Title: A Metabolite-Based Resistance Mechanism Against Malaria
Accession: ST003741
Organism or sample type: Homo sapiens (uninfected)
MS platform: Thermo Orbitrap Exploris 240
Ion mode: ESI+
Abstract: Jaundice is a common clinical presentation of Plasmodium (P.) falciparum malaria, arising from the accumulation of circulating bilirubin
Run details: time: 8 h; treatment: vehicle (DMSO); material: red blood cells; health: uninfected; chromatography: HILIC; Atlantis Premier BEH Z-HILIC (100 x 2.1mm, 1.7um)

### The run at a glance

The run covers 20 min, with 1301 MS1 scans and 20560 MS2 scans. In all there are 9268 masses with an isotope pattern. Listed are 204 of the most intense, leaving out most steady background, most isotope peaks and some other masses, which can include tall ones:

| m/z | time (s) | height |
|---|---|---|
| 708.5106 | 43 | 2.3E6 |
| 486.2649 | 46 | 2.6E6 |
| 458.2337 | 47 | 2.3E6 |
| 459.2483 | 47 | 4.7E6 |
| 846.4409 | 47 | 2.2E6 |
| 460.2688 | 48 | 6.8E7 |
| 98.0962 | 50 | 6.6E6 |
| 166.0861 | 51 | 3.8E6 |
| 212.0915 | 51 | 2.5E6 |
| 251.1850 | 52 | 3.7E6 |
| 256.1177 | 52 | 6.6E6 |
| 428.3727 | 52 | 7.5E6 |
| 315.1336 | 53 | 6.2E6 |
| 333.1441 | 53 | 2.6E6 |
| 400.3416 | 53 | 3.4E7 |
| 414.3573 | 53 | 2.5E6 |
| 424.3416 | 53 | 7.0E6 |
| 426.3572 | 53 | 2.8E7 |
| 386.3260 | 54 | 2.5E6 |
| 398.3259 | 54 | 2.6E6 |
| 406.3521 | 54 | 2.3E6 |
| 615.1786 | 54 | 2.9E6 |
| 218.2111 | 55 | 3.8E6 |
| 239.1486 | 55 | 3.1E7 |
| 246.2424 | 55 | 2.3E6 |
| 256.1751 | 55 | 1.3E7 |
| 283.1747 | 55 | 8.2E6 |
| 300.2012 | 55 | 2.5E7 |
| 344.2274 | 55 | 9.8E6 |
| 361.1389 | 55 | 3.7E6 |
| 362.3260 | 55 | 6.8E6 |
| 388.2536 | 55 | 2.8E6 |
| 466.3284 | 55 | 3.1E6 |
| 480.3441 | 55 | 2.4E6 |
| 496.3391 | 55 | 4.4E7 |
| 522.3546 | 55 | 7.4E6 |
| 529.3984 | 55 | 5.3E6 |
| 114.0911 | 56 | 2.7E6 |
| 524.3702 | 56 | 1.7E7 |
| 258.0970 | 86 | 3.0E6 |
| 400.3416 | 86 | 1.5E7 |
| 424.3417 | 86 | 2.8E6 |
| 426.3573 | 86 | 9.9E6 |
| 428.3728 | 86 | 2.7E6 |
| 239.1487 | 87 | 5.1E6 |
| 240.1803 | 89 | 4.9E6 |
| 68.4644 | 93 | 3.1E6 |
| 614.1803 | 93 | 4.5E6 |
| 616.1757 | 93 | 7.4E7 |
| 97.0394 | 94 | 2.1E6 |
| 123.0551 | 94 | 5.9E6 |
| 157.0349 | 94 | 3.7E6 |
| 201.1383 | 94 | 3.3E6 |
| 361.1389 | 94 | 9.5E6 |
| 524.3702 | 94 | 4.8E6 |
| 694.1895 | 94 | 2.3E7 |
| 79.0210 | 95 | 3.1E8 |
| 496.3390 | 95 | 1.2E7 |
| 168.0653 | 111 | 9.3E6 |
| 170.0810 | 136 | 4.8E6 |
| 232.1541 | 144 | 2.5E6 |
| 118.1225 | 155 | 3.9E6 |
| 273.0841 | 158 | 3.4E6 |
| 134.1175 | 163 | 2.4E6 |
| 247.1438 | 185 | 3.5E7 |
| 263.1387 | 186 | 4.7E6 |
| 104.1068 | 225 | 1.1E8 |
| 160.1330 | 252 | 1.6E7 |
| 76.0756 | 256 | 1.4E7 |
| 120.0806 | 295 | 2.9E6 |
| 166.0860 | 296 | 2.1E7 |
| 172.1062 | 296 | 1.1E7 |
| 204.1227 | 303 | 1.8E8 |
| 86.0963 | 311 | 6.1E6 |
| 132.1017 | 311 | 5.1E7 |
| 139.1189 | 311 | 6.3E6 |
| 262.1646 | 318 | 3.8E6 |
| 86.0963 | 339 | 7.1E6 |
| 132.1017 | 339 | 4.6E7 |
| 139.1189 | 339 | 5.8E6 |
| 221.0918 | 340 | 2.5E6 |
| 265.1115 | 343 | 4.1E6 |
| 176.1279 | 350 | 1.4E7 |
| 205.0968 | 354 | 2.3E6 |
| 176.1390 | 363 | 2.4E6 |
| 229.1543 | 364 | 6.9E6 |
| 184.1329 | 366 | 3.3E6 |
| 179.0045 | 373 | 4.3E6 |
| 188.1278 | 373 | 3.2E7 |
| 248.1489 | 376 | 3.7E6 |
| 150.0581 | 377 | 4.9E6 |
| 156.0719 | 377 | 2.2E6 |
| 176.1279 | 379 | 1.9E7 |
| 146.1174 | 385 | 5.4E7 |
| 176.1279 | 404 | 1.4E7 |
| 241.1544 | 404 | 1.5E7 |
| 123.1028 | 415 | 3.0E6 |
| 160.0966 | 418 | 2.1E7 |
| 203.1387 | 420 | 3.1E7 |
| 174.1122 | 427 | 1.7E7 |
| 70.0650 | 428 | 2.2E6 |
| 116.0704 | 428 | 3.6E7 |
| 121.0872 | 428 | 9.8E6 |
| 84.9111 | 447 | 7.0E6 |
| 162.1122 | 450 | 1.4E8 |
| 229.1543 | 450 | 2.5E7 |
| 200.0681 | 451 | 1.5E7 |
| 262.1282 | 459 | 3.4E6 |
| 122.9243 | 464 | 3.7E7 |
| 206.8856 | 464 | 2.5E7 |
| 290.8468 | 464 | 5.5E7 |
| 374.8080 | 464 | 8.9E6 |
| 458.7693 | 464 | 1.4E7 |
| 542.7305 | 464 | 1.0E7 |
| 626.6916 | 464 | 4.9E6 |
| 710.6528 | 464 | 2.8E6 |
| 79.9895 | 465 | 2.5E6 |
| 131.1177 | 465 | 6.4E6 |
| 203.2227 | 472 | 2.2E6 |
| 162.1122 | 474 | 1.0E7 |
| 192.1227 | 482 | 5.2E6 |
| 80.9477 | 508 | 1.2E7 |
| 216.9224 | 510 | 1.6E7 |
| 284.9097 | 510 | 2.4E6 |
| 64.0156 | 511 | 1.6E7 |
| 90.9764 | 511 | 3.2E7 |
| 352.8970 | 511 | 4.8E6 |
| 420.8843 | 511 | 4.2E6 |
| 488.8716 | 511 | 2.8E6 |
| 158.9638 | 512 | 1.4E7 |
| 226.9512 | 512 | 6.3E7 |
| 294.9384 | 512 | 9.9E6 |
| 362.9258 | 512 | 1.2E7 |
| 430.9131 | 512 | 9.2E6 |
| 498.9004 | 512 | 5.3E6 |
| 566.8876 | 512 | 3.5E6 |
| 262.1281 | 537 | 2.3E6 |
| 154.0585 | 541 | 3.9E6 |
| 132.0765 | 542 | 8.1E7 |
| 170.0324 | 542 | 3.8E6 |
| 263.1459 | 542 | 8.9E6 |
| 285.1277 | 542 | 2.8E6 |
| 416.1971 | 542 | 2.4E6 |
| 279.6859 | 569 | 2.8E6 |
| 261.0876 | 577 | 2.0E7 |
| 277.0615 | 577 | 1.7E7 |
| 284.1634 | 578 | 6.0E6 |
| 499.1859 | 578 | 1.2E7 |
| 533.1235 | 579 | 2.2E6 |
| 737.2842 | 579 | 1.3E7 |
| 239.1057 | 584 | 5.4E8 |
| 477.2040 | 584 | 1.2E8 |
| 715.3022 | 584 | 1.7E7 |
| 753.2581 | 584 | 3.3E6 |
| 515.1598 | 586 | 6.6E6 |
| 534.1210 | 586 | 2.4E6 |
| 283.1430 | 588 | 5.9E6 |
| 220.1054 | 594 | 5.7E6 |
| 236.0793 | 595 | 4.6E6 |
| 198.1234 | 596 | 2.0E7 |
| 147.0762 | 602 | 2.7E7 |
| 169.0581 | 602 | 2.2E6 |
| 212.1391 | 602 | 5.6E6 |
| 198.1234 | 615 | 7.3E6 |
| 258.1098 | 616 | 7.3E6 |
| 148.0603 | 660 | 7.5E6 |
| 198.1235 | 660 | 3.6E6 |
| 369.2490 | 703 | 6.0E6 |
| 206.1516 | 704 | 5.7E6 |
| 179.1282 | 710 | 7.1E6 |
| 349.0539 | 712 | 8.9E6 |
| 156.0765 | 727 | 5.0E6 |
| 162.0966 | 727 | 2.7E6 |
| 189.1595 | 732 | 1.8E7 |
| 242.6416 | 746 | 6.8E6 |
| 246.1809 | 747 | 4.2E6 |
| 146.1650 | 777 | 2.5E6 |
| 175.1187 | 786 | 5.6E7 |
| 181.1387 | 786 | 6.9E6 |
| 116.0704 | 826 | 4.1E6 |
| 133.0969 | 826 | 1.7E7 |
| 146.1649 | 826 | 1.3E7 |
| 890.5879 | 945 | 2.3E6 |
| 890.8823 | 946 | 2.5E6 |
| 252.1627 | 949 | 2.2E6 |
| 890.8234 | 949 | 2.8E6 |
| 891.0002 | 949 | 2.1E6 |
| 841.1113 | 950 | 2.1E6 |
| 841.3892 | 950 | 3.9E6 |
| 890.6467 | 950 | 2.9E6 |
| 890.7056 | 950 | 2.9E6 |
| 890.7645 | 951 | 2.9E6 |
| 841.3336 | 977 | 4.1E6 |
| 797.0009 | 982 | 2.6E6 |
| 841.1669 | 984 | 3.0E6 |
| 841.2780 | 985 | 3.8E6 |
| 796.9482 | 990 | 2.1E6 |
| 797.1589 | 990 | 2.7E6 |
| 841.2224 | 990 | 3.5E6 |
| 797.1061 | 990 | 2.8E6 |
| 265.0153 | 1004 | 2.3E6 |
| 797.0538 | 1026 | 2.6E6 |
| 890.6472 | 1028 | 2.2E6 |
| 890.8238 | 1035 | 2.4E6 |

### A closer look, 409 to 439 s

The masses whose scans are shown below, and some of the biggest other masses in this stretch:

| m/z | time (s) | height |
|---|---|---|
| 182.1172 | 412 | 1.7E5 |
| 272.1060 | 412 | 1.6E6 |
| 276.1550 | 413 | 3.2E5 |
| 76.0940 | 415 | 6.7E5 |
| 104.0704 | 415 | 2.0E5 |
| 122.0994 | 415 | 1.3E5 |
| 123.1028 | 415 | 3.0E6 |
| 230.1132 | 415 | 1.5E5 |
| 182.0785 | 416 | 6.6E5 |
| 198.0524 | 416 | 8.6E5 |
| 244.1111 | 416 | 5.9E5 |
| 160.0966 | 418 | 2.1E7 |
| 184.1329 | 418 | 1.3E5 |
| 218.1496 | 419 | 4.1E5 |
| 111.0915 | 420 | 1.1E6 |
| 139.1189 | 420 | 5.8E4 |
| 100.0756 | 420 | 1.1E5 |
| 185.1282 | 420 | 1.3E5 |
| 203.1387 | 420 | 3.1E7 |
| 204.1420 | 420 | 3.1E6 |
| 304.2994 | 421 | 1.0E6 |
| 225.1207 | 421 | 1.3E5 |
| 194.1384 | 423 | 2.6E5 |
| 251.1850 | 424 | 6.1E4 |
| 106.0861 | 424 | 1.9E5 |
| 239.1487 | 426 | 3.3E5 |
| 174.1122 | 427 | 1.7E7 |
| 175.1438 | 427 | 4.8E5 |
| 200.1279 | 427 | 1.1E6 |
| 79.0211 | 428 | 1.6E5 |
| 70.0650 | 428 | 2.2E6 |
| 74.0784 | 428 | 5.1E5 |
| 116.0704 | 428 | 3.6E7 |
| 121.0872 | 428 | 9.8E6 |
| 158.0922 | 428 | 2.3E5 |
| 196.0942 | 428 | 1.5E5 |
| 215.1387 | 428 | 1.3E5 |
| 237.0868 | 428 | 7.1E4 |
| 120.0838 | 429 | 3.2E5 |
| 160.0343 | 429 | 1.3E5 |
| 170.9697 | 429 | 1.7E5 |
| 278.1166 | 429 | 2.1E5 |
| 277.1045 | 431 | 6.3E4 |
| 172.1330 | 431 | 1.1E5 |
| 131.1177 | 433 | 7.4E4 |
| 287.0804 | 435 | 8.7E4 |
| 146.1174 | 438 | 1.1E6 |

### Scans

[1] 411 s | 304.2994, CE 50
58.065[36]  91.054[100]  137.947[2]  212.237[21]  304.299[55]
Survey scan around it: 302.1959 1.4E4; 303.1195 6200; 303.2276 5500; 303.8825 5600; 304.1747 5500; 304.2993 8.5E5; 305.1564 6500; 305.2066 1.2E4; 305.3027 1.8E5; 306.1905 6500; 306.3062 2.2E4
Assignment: [M]+ of C21H38N: Benzododecinium, CCCCCCCCCCCC[N+](C)(C)Cc1ccccc1, or an isomer much like it. Likely class: Benzene and substituted derivatives.
Fragment ions:
58.065 C3H8N+
91.054 C7H7+
212.237 C14H30N+
304.299 C21H38N+ (precursor)

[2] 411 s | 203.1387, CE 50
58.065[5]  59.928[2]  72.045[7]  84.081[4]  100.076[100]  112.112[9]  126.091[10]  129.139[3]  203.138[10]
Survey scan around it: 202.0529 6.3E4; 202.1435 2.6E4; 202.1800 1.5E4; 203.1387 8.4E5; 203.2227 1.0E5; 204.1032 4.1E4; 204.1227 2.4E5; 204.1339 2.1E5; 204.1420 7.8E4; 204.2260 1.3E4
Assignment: The ion is C9H19N2O3+. Likely class: Carboxylic acids and derivatives.
Fragment ions:
58.065 C3H8N+
72.045 C3H6NO+
100.076 C5H10NO+
112.112 C7H14N+
126.091 C7H12NO+
203.138 C9H19N2O3+ (precursor)

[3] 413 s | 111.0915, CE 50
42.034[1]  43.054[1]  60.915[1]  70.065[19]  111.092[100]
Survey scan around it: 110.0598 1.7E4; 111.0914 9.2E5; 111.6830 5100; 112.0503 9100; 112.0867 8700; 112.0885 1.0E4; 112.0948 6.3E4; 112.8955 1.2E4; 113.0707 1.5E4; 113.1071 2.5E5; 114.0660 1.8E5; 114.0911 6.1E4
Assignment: The ion is C6H11N2+.
Fragment ions:
42.034 C2H4N+
43.054 C3H7+
70.065 C4H8N+
111.092 C6H11N2+ (precursor)

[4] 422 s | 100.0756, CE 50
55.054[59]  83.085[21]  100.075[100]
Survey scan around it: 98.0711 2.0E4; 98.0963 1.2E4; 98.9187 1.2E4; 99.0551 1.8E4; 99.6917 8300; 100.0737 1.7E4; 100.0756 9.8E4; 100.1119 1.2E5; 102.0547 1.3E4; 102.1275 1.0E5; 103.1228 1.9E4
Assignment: Appears at about the same time as scan 2, whose fragments include this mass, so it may be a piece broken off in the ion source. From this scan alone: The ion is C5H10NO+.
Fragment ions:
55.054 C4H7+
100.075 C5H10NO+ (precursor)

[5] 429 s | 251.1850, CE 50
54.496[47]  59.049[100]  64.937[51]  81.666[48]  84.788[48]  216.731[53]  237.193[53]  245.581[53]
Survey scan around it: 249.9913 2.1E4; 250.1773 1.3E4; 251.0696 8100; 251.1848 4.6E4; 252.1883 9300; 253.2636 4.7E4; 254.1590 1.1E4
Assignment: Ion formula probably C12H27O5+. Some main peaks are unassigned, so the spectrum may be mixed.

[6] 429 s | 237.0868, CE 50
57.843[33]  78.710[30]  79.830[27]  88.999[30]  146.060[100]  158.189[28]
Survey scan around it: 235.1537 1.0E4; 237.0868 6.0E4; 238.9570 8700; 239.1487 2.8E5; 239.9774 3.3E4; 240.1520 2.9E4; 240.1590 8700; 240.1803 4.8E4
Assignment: Ion formula probably C11H13N2O4+.

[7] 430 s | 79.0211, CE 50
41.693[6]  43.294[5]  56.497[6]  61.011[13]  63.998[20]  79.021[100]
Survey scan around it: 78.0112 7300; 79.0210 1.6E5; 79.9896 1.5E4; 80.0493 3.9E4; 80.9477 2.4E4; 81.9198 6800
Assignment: [M+H]+ of C2H6OS, probably Dimethyl sulfoxide, C[S+](C)[O-].
Fragment ions:
61.011 C2H5S+
79.021 C2H7OS+ (precursor)
Chance of each structure for C2H6OS [M+H]+:
Dimethyl sulfoxide, C[S+](C)[O-] 90%
other 10%

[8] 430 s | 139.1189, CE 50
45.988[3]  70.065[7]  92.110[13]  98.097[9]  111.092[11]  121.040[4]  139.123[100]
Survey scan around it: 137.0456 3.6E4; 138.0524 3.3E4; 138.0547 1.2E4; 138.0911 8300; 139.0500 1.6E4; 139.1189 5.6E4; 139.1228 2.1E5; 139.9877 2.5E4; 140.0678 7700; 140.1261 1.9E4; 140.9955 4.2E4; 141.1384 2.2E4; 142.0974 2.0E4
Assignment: The ion at 70.065 would be the monomer if this is a proton-bound dimer. The spectrum may be mixed.

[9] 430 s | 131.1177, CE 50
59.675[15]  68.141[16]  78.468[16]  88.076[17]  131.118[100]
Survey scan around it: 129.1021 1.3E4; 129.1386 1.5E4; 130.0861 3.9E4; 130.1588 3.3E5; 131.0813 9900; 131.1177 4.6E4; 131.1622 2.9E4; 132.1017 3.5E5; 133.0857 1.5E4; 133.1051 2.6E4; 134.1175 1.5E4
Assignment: The ion is C6H15N2O+. A better scan would help confirm this.

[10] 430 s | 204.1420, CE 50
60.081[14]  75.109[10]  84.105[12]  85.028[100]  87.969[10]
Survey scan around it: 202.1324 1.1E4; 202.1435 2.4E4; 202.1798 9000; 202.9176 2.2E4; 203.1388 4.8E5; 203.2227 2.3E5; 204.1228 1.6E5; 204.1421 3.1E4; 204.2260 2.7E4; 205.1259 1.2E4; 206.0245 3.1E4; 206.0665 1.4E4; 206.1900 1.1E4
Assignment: [M+H]+ of C9H18N2O3; best candidate, uncertain: N-Acetylisoputreanine, CC(=O)NCCCNCCCC(=O)O. Likely class: Carboxylic acids and derivatives. What was isolated is the M+1 isotope of that ion. The spectrum may be mixed.

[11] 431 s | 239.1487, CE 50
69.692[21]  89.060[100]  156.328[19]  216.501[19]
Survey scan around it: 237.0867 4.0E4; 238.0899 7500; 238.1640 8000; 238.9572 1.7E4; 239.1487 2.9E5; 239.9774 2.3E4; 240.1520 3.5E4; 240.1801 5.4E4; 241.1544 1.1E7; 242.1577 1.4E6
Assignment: The ion is C10H23O6+. A better scan would help confirm this.
Fragment ions:
89.060 C4H9O2+
Chance of each structure for C10H22O6 [M+H]+:
pentaethylene glycol, OCCOCCOCCOCCOCCO 38%
other 62%

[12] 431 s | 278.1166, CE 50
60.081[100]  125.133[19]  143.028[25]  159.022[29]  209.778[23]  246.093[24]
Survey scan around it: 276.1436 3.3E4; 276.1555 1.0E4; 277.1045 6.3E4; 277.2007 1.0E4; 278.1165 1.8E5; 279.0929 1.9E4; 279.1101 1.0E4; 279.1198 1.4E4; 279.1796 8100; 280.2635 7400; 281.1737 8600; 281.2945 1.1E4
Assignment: The ion is C10H20N3O4S+. A better scan would help confirm this.
Fragment ions:
60.081 C3H10N+
125.133 C9H17+
143.028 C5H7N2OS+
159.022 C5H7N2O2S+

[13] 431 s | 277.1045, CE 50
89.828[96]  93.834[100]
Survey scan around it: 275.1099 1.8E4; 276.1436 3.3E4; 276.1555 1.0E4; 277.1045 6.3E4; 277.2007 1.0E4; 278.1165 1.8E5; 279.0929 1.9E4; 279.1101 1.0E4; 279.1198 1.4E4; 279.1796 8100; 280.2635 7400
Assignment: The ion is C10H22KO6+. This ion alone may not settle the call. Some main peaks are unassigned, so the spectrum may be mixed.

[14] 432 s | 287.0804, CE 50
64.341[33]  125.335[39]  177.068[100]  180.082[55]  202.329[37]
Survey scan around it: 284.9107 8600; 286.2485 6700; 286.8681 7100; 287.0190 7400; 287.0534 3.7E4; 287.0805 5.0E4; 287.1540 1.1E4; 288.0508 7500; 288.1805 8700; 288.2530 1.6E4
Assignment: Ion formula probably C9H21O6P2+. A better scan would help confirm this. The spectrum may be mixed.

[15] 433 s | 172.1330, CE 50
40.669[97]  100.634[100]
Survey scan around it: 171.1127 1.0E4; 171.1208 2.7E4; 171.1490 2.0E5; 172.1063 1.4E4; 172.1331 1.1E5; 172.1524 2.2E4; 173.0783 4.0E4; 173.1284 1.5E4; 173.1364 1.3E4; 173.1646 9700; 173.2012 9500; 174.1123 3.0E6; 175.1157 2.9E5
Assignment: The ion is C9H18NO2+. A better scan would help confirm this. Some main peaks are unassigned, so the spectrum may be mixed.

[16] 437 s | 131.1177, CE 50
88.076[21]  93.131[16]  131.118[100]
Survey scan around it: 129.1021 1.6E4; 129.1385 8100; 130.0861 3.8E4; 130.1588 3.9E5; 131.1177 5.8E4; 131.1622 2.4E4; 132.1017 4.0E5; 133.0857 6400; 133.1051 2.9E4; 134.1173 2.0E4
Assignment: Likely formula C6H14N2O ([M+H]+, ion C6H15N2O+).
Fragment ions:
88.076 C4H10NO+
131.118 C6H15N2O+ (precursor)

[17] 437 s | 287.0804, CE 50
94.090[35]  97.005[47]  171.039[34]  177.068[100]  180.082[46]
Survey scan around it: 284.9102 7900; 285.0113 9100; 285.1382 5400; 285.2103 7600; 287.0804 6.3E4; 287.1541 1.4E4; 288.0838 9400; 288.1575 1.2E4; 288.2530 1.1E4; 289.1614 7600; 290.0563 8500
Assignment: Ion formula probably C9H21O6P2+. A better scan would help confirm this.

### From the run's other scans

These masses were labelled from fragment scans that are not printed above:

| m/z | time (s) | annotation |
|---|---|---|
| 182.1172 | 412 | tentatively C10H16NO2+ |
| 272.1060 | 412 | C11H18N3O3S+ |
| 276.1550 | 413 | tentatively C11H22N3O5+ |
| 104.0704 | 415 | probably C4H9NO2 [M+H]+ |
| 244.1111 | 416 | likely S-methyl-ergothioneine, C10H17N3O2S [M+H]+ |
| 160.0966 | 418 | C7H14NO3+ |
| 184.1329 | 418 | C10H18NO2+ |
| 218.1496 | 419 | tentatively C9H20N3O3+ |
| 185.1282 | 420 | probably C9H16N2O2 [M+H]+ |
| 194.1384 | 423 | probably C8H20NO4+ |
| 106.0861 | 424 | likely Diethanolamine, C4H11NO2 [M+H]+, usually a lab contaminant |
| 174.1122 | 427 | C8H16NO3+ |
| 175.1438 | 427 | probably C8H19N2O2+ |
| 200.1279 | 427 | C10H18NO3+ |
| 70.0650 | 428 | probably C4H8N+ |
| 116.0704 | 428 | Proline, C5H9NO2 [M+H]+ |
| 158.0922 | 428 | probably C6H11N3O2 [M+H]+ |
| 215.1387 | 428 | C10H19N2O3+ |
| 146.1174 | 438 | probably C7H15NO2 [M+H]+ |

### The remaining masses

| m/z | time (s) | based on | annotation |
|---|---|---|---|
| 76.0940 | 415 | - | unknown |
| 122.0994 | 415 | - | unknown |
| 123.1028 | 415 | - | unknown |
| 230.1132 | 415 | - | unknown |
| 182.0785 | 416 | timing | probably [M+Na]+ of the molecule that gives 160.0966 (C7H13NO3) |
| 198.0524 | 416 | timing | probably [M+K]+ of the molecule that gives 160.0966 (C7H13NO3) |
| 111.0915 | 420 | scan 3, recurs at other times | C6H11N2+ (perhaps background, or a peak's tail) |
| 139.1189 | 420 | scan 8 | unknown |
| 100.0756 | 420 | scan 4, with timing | C5H10NO+, probably an in-source fragment of the molecule that gives 203.1387 (C9H19N2O3+) |
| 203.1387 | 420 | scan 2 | C9H19N2O3+ |
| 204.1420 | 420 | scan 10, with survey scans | probably an isotope peak of 203.1387 |
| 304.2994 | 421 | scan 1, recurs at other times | Benzododecinium or an isomer, C21H38N [M]+, usually a lab contaminant (perhaps background, or a peak's tail) |
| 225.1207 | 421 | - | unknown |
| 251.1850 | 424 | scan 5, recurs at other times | tentatively C12H27O5+ (the spectrum may be mixed) (perhaps background, or a peak's tail) |
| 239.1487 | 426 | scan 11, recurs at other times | probably C10H23O6+ (perhaps background, or a peak's tail) |
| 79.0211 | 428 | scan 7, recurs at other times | likely Dimethyl sulfoxide, C2H6OS [M+H]+, usually a lab contaminant (perhaps background, or a peak's tail) |
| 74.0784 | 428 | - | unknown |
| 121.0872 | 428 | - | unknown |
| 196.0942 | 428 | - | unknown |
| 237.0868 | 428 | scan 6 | tentatively C11H13N2O4+ |
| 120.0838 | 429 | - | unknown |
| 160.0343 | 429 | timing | probably [M+2Na-H]+ of the molecule that gives 116.0704 (Proline) |
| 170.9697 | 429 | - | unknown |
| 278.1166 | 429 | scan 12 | probably C10H20N3O4S+ |
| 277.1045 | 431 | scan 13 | probably C10H22KO6+ (the spectrum may be mixed) |
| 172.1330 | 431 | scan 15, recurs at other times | probably C9H18NO2+ (the spectrum may be mixed) (perhaps background, or a peak's tail) |
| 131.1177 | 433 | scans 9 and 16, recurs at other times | probably C6H14N2O [M+H]+ (perhaps background, or a peak's tail) |
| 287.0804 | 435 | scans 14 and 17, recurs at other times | tentatively C9H21O6P2+ (the spectrum may be mixed) (perhaps background, or a peak's tail) |

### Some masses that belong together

- At 418 s, 3 masses probably come from one molecule, C7H13NO3: 160.0966 [M+H]+, 182.0785 [M+Na]+ and 198.0524 [M+K]+.
- At 428 s, 2 masses probably come from one molecule, Proline (C5H9NO2): 116.0704 [M+H]+ and 160.0343 [M+2Na-H]+.